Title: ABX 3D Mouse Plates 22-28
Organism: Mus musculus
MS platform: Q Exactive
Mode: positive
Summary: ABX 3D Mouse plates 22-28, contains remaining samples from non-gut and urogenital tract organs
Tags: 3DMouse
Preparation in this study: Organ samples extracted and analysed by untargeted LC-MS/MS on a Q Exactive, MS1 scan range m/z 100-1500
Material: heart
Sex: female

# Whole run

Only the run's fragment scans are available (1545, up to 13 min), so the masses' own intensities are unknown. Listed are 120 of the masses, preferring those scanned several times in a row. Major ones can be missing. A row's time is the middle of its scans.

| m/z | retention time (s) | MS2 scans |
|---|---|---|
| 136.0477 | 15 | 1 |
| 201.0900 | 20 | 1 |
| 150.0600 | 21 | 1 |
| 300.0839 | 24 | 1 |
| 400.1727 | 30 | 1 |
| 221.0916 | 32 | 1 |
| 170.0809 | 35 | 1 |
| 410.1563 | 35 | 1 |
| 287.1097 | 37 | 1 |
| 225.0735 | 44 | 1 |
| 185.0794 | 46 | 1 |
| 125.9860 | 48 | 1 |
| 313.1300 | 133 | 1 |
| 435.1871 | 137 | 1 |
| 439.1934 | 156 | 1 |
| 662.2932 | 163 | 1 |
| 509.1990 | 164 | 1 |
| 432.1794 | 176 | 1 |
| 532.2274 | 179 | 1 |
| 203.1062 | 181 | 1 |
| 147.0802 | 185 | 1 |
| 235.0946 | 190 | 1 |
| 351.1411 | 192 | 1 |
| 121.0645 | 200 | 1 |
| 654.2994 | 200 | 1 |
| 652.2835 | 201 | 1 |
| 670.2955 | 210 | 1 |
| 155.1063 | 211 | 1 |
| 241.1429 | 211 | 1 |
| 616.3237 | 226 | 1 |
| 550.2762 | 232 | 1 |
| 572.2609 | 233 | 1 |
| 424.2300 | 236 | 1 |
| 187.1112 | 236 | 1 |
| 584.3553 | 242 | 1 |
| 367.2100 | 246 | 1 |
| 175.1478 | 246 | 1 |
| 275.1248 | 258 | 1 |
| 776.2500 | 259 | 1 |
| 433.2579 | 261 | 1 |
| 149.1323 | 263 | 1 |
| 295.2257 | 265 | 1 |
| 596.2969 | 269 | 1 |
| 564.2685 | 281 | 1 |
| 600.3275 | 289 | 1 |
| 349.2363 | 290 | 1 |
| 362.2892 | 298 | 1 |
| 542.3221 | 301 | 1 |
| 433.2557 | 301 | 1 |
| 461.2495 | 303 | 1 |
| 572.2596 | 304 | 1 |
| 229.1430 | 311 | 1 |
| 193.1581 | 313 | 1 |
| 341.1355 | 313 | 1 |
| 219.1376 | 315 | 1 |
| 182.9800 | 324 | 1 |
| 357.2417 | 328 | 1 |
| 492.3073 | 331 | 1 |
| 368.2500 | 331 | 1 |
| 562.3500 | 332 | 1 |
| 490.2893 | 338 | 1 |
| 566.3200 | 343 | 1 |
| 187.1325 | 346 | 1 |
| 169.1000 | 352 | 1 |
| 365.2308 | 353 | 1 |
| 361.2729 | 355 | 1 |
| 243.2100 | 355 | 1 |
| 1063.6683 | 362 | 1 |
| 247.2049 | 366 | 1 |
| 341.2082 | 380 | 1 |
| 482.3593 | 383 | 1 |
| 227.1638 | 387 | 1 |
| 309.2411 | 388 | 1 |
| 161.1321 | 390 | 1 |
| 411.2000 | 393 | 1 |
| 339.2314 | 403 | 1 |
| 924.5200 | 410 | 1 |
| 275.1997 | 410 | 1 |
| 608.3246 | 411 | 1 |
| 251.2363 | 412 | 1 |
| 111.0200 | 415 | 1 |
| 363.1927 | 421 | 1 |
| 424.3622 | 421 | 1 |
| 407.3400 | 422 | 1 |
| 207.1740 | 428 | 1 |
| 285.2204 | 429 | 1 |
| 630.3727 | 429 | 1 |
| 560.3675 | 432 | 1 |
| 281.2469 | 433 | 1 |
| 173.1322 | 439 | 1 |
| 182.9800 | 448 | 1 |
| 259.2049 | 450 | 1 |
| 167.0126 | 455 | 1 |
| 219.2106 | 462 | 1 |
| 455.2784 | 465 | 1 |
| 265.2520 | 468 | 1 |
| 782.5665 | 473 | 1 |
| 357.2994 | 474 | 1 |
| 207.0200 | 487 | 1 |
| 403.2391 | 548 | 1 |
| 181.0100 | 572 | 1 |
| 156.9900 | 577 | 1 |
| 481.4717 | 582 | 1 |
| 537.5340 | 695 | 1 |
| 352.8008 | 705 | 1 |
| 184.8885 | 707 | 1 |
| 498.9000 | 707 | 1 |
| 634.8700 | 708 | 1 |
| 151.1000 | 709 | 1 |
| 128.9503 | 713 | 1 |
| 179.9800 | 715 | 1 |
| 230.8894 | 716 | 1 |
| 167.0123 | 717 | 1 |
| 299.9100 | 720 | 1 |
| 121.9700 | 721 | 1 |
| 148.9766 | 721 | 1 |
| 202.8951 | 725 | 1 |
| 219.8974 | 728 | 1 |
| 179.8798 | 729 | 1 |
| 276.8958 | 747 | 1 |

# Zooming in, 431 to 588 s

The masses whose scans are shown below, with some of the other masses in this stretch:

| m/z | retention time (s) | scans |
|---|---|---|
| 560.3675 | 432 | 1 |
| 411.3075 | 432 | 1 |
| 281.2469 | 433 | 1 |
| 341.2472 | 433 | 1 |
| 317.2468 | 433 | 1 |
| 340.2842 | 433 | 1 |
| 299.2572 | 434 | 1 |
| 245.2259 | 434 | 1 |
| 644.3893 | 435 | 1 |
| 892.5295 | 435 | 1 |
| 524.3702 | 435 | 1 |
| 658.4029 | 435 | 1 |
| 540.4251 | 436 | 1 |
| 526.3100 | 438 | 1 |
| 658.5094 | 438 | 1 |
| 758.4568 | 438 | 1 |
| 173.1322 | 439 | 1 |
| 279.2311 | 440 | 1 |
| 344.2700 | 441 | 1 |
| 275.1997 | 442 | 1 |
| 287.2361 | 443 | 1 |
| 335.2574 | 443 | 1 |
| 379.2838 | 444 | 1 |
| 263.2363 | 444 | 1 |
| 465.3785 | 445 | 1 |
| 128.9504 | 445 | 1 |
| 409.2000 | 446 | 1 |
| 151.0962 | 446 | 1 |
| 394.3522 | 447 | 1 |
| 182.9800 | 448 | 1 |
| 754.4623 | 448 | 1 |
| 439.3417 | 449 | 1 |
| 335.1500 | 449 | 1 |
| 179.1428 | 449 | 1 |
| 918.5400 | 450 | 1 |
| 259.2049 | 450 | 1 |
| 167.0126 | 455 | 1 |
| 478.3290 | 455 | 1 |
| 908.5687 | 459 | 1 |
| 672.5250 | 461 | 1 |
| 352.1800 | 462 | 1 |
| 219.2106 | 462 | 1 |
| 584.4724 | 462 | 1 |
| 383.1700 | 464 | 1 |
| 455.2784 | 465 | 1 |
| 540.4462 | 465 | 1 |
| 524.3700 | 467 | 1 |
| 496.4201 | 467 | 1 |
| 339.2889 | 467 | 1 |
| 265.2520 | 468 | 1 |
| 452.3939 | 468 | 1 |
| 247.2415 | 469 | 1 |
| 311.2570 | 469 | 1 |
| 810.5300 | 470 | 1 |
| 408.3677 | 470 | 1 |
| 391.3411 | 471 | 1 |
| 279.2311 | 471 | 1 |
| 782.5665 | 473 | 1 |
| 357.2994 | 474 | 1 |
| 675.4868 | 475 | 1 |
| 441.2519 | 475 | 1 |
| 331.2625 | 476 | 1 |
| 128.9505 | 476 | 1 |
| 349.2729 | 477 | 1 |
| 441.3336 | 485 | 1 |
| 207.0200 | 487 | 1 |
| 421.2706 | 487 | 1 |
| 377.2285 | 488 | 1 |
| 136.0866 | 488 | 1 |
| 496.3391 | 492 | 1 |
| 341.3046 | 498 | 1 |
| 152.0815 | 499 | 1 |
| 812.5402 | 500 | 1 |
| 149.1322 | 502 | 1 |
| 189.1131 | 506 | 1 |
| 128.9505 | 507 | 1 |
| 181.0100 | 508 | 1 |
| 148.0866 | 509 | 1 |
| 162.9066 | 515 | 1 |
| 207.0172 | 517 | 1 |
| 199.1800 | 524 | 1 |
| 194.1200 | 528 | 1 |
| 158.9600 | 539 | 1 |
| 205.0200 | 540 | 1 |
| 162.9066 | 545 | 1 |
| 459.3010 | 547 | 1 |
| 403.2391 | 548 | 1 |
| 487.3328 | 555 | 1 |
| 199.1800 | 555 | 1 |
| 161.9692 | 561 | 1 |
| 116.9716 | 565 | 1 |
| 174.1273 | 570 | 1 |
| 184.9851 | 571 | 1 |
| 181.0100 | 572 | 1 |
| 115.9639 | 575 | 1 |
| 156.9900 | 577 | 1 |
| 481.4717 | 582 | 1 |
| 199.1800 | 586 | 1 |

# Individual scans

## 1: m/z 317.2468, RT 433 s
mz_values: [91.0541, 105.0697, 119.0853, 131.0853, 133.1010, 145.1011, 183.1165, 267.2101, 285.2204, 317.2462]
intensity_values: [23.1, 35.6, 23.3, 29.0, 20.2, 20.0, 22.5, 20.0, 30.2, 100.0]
Composition C21H33O2+; not identified further.
Peaks:
317.2462 C21H33O2+ (precursor)
285.2204 C20H29O+ (loss of CH4O)
267.2101 C20H27+
145.1011 C11H13+
133.1010 C10H13+
131.0853 C10H11+
119.0853 C9H11+
105.0697 C8H9+
91.0541 C7H7+

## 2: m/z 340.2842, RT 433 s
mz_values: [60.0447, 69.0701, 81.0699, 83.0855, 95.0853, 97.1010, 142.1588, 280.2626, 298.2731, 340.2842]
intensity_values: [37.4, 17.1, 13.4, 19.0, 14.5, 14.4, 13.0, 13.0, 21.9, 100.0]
Likely formula C20H37NO3 ([M+H]+, ion C20H38NO3+).
Peaks:
340.2842 C20H38NO3+ (precursor)
298.2731 C18H36NO2+ (loss of C2H2O)
280.2626 C18H34NO+ (loss of C2H4O2)
142.1588 C9H20N+
97.1010 C7H13+
95.0853 C7H11+
83.0855 C6H11+
81.0699 C6H9+
69.0701 C5H9+
60.0447 C2H6NO+

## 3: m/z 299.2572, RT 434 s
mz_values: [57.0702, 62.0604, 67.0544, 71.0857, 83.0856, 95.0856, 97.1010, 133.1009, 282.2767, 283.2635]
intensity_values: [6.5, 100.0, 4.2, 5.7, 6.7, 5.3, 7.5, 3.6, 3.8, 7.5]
Best ion formula, uncertain: C18H35O3+. Another ion of the same compound would help confirm this. Much of the strong signal is not assigned to this ion.

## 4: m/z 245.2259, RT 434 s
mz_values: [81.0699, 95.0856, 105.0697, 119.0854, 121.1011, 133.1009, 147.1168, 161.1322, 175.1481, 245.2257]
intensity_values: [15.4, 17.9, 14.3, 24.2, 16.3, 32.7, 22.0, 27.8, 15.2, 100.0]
Composition C18H29+; not identified further.
Peaks:
245.2257 C18H29+ (precursor)
175.1481 C13H19+ (loss of C5H10)
161.1322 C12H17+ (loss of C6H12)
147.1168 C11H15+ (loss of C7H14)
133.1009 C10H13+
121.1011 C9H13+
119.0854 C9H11+
105.0697 C8H9+
95.0856 C7H11+
81.0699 C6H9+

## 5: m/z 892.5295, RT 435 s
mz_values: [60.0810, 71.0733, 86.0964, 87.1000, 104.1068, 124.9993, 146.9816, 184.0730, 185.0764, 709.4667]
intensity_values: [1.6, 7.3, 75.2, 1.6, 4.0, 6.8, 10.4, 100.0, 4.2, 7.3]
Best ion formula, uncertain: C46H80NNaO12P+. Another ion of the same compound would help confirm this.
Peaks:
709.4667 C43H65O8+
146.9816 C2H5NaO4P+
86.0964 C5H12N+

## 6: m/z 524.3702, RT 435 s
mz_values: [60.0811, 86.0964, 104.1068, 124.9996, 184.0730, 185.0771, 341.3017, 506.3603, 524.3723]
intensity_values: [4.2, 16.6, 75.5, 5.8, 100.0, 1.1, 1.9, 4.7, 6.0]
Fragments are those of a lysophosphatidylcholine. Mass fits LPC 18:0, C26H54NO7P, as [M+H]+. Branching and the place of the chain on the backbone are not determined.
Peaks:
524.3723 C26H55NO7P+ (precursor)
506.3603 C26H53NO6P+ (loss of H2O)
184.0730 C5H15NO4P+
124.9996 C2H6O4P+
104.1068 C5H14NO+
86.0964 C5H12N+
60.0811 C3H10N+

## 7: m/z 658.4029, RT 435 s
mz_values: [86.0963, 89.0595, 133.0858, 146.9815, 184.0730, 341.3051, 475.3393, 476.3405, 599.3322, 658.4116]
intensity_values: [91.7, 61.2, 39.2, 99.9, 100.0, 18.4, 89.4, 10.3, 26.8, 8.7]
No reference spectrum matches. Formula candidates: C32H62NNaO9P+, score 0.08. By mass alone: 133.0858 C6H13O3+, 89.0595 C4H9O2+, 86.0963 C5H12N+. Often a marker: 133.0858 (polyethylene glycol unit), 89.0595 (polyethylene glycol unit); isomers are possible.

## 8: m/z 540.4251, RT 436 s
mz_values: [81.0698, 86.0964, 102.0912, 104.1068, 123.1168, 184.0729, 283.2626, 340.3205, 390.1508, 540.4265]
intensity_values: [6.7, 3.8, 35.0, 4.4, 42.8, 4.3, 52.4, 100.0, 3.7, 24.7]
Composition C31H58NO6+; not identified further. Class: Fatty Acyls.
Peaks:
540.4265 C31H58NO6+ (precursor)
340.3205 C21H42NO2+
283.2626 C18H35O2+
123.1168 C9H15+
104.1068 C5H14NO+
102.0912 C5H12NO+
81.0698 C6H9+

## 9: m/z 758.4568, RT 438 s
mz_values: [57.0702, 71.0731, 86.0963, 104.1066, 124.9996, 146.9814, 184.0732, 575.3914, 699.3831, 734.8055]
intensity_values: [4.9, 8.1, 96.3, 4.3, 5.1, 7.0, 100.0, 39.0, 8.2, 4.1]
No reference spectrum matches. Formula candidates: C37H70NNaO11P+, score 0.21. By mass alone: 86.0963 C5H12N+.

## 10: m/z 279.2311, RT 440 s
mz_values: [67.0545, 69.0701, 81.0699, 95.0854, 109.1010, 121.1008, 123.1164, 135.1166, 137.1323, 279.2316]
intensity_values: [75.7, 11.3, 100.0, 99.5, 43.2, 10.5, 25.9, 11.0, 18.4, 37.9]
Composition C18H31O2+; not identified further. Class: Fatty Acyls.
Peaks:
279.2316 C18H31O2+ (precursor)
137.1323 C10H17+
135.1166 C10H15+
123.1164 C9H15+
121.1008 C9H13+
109.1010 C8H13+
95.0854 C7H11+
81.0699 C6H9+
69.0701 C5H9+
67.0545 C5H7+

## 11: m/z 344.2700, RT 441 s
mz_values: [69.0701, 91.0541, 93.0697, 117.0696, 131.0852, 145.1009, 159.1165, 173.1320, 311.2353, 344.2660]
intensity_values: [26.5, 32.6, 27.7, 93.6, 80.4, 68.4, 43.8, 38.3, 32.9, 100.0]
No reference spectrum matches. Formula: undetermined. By mass alone: 173.1320 C13H17+, 159.1165 C12H15+, 145.1009 C11H13+, 131.0852 C10H11+, 117.0696 C9H9+, 93.0697 C7H9+, 91.0541 C7H7+, 69.0701 C5H9+. Often a marker: 91.0541 (benzyl or tropylium); isomers are possible.

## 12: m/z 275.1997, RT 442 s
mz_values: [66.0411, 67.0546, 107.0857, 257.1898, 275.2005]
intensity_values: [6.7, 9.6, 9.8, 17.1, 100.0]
Likely formula C18H26O2 ([M+H]+, ion C18H27O2+).
Structure candidates for C18H26O2 [M+H]+, most likely first:
Nandrolone, CC12CCC3C4CCC(=O)C=C4CCC3C1CCC2O (0.53)
C(CCC1CC2CC1C1OC21)CC1CC2CC1C1OC21 (0.05)
none of these (0.42)
Peaks:
275.2005 C18H27O2+ (precursor)
257.1898 C18H25O+ (loss of H2O)
107.0857 C8H11+
67.0546 C5H7+

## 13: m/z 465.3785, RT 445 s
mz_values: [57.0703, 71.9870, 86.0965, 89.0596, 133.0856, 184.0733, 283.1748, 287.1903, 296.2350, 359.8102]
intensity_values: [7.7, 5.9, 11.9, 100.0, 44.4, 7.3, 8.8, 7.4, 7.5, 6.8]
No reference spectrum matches. Formula: undetermined. By mass alone: 133.0856 C6H13O3+, 89.0596 C4H9O2+, 86.0965 C5H12N+, 57.0703 C4H9+. Often a marker: 133.0856 (polyethylene glycol unit), 89.0596 (polyethylene glycol unit); isomers are possible.

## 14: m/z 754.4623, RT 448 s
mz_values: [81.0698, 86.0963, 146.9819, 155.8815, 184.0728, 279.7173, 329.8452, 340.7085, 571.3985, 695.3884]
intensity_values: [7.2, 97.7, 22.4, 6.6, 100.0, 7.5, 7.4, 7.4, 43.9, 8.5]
Best ion formula, uncertain: C38H70NNaO10P+.
Peaks:
695.3884 C35H61NaO10P+ (loss of C3H9N)
571.3985 C35H55O6+
146.9819 C2H5NaO4P+
86.0963 C5H12N+
81.0698 C6H9+

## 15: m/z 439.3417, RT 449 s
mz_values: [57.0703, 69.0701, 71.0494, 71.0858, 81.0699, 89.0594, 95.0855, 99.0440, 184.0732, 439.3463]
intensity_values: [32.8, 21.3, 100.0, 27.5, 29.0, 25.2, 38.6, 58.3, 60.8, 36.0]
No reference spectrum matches. Formula: undetermined. By mass alone: 99.0440 C5H7O2+, 95.0855 C7H11+, 89.0594 C4H9O2+, 81.0699 C6H9+, 71.0858 C5H11+, 71.0494 C4H7O+, 69.0701 C5H9+, 57.0703 C4H9+. Often a marker: 89.0594 (polyethylene glycol unit); isomers are possible.

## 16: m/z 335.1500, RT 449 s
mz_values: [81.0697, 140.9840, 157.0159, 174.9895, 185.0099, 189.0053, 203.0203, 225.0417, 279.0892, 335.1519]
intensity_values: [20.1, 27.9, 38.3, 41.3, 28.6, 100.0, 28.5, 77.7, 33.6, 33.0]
Reads as nickel adduct ion (NiC16H27N3O+). This scan alone may not settle the call.

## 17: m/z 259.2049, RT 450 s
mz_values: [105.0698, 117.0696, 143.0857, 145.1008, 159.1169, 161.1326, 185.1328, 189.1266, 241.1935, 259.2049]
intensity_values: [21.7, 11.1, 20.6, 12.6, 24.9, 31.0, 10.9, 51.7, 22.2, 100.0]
Composition C18H27O+; not identified further.
Peaks:
259.2049 C18H27O+ (precursor)
189.1266 C13H17O+ (loss of C5H10)
185.1328 C14H17+ (loss of C4H10O)
161.1326 C12H17+ (loss of C6H10O)
159.1169 C12H15+
145.1008 C11H13+
143.0857 C11H11+
117.0696 C9H9+
105.0698 C8H9+

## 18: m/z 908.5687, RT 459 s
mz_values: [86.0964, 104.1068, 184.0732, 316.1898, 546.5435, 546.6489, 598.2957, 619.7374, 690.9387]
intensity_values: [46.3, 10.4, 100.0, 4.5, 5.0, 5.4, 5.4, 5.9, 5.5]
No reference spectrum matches. Formula: undetermined. By mass alone: 104.1068 C5H14NO+, 86.0964 C5H12N+.

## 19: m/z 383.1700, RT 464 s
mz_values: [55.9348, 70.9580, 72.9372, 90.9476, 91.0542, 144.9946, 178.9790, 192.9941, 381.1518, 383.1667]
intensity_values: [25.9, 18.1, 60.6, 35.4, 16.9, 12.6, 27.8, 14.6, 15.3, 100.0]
Reads as iron adduct ion (FeC13H33N3O6+).

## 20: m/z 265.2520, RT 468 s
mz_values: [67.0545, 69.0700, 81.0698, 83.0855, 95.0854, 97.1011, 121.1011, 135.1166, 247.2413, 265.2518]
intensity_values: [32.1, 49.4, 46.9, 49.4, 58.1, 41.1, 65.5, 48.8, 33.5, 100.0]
FA 18:1, C18H34O2, [M+H-H2O]+ (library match).
Peaks:
265.2518 C18H33O+ (precursor)
247.2413 C18H31+ (loss of H2O)
135.1166 C10H15+
121.1011 C9H13+
97.1011 C7H13+
95.0854 C7H11+
83.0855 C6H11+
81.0698 C6H9+
69.0700 C5H9+
67.0545 C5H7+

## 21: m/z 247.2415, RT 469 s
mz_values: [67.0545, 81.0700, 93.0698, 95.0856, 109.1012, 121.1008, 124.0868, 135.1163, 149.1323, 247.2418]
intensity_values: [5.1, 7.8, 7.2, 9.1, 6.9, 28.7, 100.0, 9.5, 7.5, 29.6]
Comes out with scan 20, and together they fit one molecule, C18H34O2, as [M+H-H2O]+ there and [M+H-2H2O]+ here. So this ion is probably C18H31+.

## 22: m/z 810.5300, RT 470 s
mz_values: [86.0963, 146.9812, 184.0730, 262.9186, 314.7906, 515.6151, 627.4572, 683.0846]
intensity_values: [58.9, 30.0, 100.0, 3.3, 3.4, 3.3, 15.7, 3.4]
Likely formula C44H76NO10P ([M+H]+, ion C44H77NO10P+). Class: Glycerophospholipids.
Structure candidates, most likely first:
CCCCCCCCCCCCCCCC(=O)OCC(COP(=O)([O-])OCC[N+](C)(C)C)OC(=O)CCCC=CCC1C=CC(=O)C1=CC1OC1CCCCC as [M+H]+ (0.04)
CCCCCC=CC=CC(=O)CCCCCCCC(=O)OC(COC(=O)CCCCCCCCc1oc(CCC)c(C)c1C)COP(=O)(O)OCC[N+](C)(C)C as [M+H]+ (0.03)
CCC=CCC(O)C=CC=CCCCCCCCC(=O)OC(COC(=O)CCCCCCCCc1oc(CCC)c(C)c1C)COP(=O)(O)OCC[N+](C)(C)C as [M+H]+ (0.03)
CCC=CCC(O)C=CC=CCCCCCCCC(=O)OCC(COP(=O)(O)OCC[N+](C)(C)C)OC(=O)CCCCCCCCc1oc(CCC)c(C)c1C as [M+H]+ (0.03)
none of these (0.87)
Peaks:
627.4572 C32H68O9P+
184.0730 C5H15NO4P+
86.0963 C5H12N+

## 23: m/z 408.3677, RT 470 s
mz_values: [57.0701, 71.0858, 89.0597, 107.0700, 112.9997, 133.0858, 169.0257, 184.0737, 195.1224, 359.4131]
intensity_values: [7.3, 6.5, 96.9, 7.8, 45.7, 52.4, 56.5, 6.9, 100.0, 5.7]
Best ion formula, uncertain: C22H50NO5+. Class: Organooxygen compounds.
Structure candidates for C22H46O5 [M+NH4]+, most likely first:
2-[2-[2-(2-tetradecoxyethoxy)ethoxy]ethoxy]ethanol, CCCCCCCCCCCCCCOCCOCCOCCOCCO (0.28)
CCCCCCCCCCCCC(C)OCCOCCOCCOCCO (in silico) (0.03)
none of these (0.69)
Peaks:
195.1224 C8H19O5+
107.0700 C4H11O3+
71.0858 C5H11+
57.0701 C4H9+

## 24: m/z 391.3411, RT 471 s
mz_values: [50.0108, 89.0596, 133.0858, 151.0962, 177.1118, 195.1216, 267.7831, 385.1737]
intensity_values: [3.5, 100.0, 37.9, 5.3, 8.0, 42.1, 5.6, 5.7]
Likely 2-[2-[2-(2-tetradecoxyethoxy)ethoxy]ethoxy]ethanol, CCCCCCCCCCCCCCOCCOCCOCCOCCO or a close isomer (C22H46O5, [M+H]+). Class: Organooxygen compounds.
Peaks:
195.1216 C8H19O5+
151.0962 C6H15O4+

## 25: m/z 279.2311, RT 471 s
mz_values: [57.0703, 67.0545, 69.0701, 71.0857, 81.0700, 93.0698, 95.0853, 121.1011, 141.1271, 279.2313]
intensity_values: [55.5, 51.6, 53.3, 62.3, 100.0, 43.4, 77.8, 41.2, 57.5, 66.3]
Composition C18H31O2+; not identified further.
Peaks:
279.2313 C18H31O2+ (precursor)
141.1271 C9H17O+
121.1011 C9H13+
95.0853 C7H11+
93.0698 C7H9+
81.0700 C6H9+
71.0857 C5H11+
69.0701 C5H9+
67.0545 C5H7+
57.0703 C4H9+

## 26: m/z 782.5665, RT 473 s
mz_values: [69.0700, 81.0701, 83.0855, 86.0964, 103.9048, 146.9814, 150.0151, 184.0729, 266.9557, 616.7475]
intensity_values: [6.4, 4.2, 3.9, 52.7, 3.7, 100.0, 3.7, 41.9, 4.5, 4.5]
Likely formula C42H82NO8P ([M+Na]+, ion C42H82NNaO8P+). Class: Glycerophospholipids.
Peaks:
146.9814 C2H5NaO4P+
86.0964 C5H12N+
81.0701 C6H9+
69.0700 C5H9+

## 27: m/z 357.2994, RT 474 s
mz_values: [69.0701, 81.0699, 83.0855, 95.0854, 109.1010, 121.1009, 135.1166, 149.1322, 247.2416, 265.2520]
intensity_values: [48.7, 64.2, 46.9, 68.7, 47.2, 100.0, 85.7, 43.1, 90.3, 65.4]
Tentatively the lipid MG 18:1 (C21H40O4, [M+H]+).
Peaks:
265.2520 C18H33O+ (loss of C3H8O3)
247.2416 C18H31+
149.1322 C11H17+
135.1166 C10H15+
121.1009 C9H13+
109.1010 C8H13+
95.0854 C7H11+
83.0855 C6H11+
81.0699 C6H9+
69.0701 C5H9+

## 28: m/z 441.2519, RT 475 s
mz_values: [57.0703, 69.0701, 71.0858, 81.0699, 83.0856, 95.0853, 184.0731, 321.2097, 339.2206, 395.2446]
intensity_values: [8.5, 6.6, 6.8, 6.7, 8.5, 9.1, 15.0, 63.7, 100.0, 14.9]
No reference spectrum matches. Formula candidates: C21H37N4O4S+, score 0.19. By mass alone: 95.0853 C7H11+, 83.0856 C6H11+, 81.0699 C6H9+, 71.0858 C5H11+, 69.0701 C5H9+, 57.0703 C4H9+.

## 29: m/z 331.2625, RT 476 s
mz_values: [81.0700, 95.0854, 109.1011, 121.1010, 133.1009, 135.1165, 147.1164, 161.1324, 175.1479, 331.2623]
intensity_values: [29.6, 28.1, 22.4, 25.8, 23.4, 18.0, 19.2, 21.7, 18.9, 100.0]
Tentatively the lipid FA 22:4;O (C22H36O3, [M+H-H2O]+).
Peaks:
331.2623 C22H35O2+ (precursor)
175.1479 C13H19+
161.1324 C12H17+
147.1164 C11H15+
135.1165 C10H15+
133.1009 C10H13+
121.1010 C9H13+
109.1011 C8H13+
95.0854 C7H11+
81.0700 C6H9+

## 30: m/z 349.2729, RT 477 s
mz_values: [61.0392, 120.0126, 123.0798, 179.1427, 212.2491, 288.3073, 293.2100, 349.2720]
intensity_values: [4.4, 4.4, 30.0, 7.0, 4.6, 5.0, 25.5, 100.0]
Likely formula C22H36O3 ([M+H]+, ion C22H37O3+).
Peaks:
349.2720 C22H37O3+ (precursor)
293.2100 C18H29O3+ (loss of C4H8)
179.1427 C12H19O+
123.0798 C8H11O+

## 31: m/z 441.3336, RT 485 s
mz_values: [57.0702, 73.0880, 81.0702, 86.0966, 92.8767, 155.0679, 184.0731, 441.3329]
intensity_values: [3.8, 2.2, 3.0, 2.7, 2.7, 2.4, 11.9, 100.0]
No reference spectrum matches. Formula: undetermined. By mass alone: 86.0966 C5H12N+, 81.0702 C6H9+, 57.0702 C4H9+.

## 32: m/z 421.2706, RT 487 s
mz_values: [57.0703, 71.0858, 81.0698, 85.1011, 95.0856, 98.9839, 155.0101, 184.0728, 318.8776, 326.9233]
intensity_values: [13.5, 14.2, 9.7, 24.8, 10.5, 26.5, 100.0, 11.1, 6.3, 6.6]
Best ion formula, uncertain: C21H42O6P+.
Structure candidates for C21H41O6P [M+H]+, most likely first:
CPA(18:0/0:0), CCCCCCCCCCCCCCCCCC(=O)OCC1COP(=O)(O)O1 (0.41)
none of these (0.59)
Peaks:
155.0101 C3H8O5P+
98.9839 H4O4P+
95.0856 C7H11+
85.1011 C6H13+
81.0698 C6H9+
71.0858 C5H11+
57.0703 C4H9+

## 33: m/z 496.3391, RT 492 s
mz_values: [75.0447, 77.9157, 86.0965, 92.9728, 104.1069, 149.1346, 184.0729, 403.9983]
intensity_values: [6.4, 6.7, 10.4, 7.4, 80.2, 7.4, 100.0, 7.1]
Lipid: LPC 16:0 (C24H50NO7P, [M+H]+). Branching and the place of the chain on the backbone are not determined.
Peaks:
184.0729 C5H15NO4P+
104.1069 C5H14NO+
92.9728 CH2O3P+
86.0965 C5H12N+
75.0447 C3H7O2+

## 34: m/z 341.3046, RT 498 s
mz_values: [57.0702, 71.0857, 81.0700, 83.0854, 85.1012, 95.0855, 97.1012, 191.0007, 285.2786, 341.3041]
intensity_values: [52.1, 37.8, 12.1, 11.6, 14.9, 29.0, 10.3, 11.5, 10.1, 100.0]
Composition C21H41O3+; not identified further. Class: Glycerolipids.
Peaks:
341.3041 C21H41O3+ (precursor)
285.2786 C18H37O2+ (loss of C3H4O)
97.1012 C7H13+
95.0855 C7H11+
85.1012 C6H13+
83.0854 C6H11+
81.0700 C6H9+
71.0857 C5H11+
57.0702 C4H9+

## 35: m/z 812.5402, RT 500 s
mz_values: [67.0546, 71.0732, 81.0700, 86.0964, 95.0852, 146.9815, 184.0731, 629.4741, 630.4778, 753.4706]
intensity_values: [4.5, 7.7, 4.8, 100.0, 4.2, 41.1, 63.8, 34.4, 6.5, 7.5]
Tentatively the lipid PC 34:2;O2 (C42H80NO10P, [M+Na]+).
Peaks:
146.9815 C2H5NaO4P+
95.0852 C7H11+
86.0964 C5H12N+
81.0700 C6H9+
67.0546 C5H7+

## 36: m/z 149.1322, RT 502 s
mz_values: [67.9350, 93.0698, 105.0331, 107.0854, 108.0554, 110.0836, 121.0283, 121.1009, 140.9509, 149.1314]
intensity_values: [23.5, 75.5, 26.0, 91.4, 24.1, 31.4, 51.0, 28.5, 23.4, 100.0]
Composition C11H17+; not identified further. This scan alone may not settle the call.

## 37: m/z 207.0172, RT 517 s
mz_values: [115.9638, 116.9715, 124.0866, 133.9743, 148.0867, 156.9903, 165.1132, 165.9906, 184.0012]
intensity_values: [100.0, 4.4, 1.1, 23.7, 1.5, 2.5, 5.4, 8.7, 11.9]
Reads as inorganic or metal-containing ion. This scan alone may not settle the call.

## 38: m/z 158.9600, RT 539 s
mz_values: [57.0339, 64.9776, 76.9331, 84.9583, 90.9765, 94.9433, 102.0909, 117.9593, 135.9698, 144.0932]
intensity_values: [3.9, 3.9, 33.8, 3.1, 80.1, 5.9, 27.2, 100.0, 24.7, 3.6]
Reads as inorganic or metal-containing ion.

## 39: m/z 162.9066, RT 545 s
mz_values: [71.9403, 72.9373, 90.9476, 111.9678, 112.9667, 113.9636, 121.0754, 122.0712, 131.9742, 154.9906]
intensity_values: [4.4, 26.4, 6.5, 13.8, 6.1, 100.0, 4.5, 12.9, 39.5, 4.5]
Reads as inorganic or metal-containing ion.

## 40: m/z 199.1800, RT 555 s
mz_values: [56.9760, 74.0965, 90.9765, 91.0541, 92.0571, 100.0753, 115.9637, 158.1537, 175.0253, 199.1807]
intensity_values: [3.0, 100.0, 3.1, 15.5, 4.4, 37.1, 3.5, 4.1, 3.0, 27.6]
Likely formula C11H22N2O ([M+H]+, ion C11H23N2O+). Class: Organic carbonic acids and derivatives.
Structure candidates for C11H22N2O [M+H]+, most likely first:
3-cyclohexyl-1,1-diethylurea, CCN(CC)C(=O)NC1CCCCC1 (0.20)
none of these (0.80)
Peaks:
199.1807 C11H23N2O+ (precursor)
158.1537 C9H20NO+ (loss of C2H3N)
100.0753 C5H10NO+ (loss of C6H13N)
91.0541 C7H7+
74.0965 C4H12N+

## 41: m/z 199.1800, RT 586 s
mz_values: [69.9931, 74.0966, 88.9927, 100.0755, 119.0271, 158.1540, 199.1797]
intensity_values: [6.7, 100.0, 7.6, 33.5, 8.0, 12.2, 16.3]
Likely formula C11H22N2O ([M+H]+, ion C11H23N2O+).
Structure candidates for C11H22N2O [M+H]+, most likely first:
3-cyclohexyl-1,1-diethylurea, CCN(CC)C(=O)NC1CCCCC1 (0.36)
none of these (0.64)
Peaks:
199.1797 C11H23N2O+ (precursor)
158.1540 C9H20NO+ (loss of C2H3N)
100.0755 C5H10NO+ (loss of C6H13N)
74.0966 C4H12N+

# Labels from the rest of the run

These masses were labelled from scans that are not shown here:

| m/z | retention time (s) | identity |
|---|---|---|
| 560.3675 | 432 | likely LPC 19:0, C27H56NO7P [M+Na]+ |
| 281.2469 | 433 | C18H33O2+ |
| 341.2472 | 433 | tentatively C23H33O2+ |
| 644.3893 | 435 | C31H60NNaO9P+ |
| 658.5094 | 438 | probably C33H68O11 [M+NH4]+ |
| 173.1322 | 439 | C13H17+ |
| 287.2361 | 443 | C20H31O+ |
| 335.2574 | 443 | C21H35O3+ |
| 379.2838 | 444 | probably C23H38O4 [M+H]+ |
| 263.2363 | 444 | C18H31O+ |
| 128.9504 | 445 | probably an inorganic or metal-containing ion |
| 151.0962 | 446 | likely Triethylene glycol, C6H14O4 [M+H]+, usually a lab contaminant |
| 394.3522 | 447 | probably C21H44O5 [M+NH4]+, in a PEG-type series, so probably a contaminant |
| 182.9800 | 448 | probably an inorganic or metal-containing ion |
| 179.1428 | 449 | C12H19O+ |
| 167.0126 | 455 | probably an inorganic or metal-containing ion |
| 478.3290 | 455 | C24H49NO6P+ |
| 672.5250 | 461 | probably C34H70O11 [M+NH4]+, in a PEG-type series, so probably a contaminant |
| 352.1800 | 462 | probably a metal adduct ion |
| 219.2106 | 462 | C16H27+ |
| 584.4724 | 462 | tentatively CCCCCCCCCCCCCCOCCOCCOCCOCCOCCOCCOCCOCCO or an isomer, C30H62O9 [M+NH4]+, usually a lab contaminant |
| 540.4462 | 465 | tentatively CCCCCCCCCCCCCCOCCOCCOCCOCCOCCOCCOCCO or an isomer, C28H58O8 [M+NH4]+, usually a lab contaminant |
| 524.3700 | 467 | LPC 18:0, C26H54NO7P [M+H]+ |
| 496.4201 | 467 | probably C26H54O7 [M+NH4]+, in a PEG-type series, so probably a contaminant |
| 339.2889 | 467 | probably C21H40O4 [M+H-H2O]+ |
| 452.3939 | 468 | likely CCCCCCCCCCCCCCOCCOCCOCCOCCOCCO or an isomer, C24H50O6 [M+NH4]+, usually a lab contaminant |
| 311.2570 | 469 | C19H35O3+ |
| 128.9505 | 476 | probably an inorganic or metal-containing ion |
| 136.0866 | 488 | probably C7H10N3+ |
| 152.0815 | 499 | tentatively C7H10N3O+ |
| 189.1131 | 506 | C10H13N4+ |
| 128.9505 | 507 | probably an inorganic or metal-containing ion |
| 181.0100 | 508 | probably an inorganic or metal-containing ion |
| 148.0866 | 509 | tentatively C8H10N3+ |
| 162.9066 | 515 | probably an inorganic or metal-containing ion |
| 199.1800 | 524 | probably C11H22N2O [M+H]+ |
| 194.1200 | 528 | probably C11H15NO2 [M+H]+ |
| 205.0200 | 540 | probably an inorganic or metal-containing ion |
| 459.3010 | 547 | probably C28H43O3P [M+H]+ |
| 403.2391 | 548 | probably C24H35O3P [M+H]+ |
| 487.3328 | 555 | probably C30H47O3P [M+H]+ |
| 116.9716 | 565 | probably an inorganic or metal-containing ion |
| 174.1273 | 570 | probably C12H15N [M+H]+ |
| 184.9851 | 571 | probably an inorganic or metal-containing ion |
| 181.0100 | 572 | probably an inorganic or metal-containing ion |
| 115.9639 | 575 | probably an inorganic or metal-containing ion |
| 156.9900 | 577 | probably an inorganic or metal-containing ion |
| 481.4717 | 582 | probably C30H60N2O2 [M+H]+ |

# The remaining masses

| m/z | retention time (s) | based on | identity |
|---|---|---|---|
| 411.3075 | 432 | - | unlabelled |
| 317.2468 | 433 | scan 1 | C21H33O2+ |
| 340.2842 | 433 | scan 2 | probably C20H37NO3 [M+H]+ |
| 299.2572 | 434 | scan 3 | tentatively C18H35O3+ (the spectrum may be mixed) |
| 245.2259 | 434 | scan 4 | C18H29+ |
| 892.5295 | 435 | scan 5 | tentatively C46H80NNaO12P+ |
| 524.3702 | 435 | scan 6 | LPC 18:0, C26H54NO7P [M+H]+ |
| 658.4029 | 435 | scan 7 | unlabelled |
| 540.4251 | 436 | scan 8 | C31H58NO6+ |
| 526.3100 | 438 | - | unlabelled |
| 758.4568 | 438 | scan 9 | unlabelled |
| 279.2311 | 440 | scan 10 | C18H31O2+ |
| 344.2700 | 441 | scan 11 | unlabelled |
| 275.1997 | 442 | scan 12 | probably C18H26O2 [M+H]+ |
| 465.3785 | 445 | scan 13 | unlabelled |
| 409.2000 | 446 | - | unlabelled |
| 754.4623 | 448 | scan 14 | tentatively C38H70NNaO10P+ |
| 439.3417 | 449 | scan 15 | unlabelled |
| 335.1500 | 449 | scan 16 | probably a nickel adduct ion |
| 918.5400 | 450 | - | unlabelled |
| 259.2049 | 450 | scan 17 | C18H27O+ |
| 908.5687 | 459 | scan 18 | unlabelled |
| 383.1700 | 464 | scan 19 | probably an iron adduct ion |
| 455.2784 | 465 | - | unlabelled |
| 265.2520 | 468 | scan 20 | putatively FA 18:1, C18H34O2 [M+H-H2O]+ |
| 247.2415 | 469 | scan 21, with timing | probably [M+H-2H2O]+ of the molecule that gives 265.2520 (putatively FA 18:1) |
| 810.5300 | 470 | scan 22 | probably C44H76NO10P [M+H]+ |
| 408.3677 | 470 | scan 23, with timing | probably [M+NH4]+ of the molecule that gives 391.3411 (C22H46O5), usually a lab contaminant |
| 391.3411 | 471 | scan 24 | likely 2-[2-[2-(2-tetradecoxyethoxy)ethoxy]ethoxy]ethanol or an isomer, C22H46O5 [M+H]+, usually a lab contaminant |
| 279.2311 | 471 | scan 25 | C18H31O2+ |
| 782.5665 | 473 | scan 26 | probably C42H82NO8P [M+Na]+ |
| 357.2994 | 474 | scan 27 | tentatively MG 18:1, C21H40O4 [M+H]+ |
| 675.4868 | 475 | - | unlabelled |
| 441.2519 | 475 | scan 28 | unlabelled |
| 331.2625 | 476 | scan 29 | tentatively FA 22:4;O, C22H36O3 [M+H-H2O]+ |
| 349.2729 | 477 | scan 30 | probably C22H36O3 [M+H]+ |
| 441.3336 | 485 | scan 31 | unlabelled |
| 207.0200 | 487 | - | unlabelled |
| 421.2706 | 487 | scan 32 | tentatively C21H42O6P+ |
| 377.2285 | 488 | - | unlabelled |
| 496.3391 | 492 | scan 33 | LPC 16:0, C24H50NO7P [M+H]+ |
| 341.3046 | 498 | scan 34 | C21H41O3+ |
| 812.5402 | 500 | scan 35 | tentatively PC 34:2;O2, C42H80NO10P [M+Na]+ |
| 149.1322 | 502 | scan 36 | probably C11H17+ |
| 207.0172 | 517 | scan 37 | probably an inorganic or metal-containing ion |
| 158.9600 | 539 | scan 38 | probably an inorganic or metal-containing ion |
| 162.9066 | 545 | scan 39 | probably an inorganic or metal-containing ion |
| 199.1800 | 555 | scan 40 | probably C11H22N2O [M+H]+ |
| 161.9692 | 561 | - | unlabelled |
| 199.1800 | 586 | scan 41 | probably C11H22N2O [M+H]+ |

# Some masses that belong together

- At 468 s, 2 masses probably come from one molecule, putatively FA 18:1 (C18H34O2): 265.2520 [M+H-H2O]+ and 247.2415 [M+H-2H2O]+.
- At 471 s, 2 masses probably come from one molecule, likely 2-[2-[2-(2-tetradecoxyethoxy)ethoxy]ethoxy]ethanol or an isomer (C22H46O5), usually a lab contaminant: 391.3411 [M+H]+ and 408.3677 [M+NH4]+.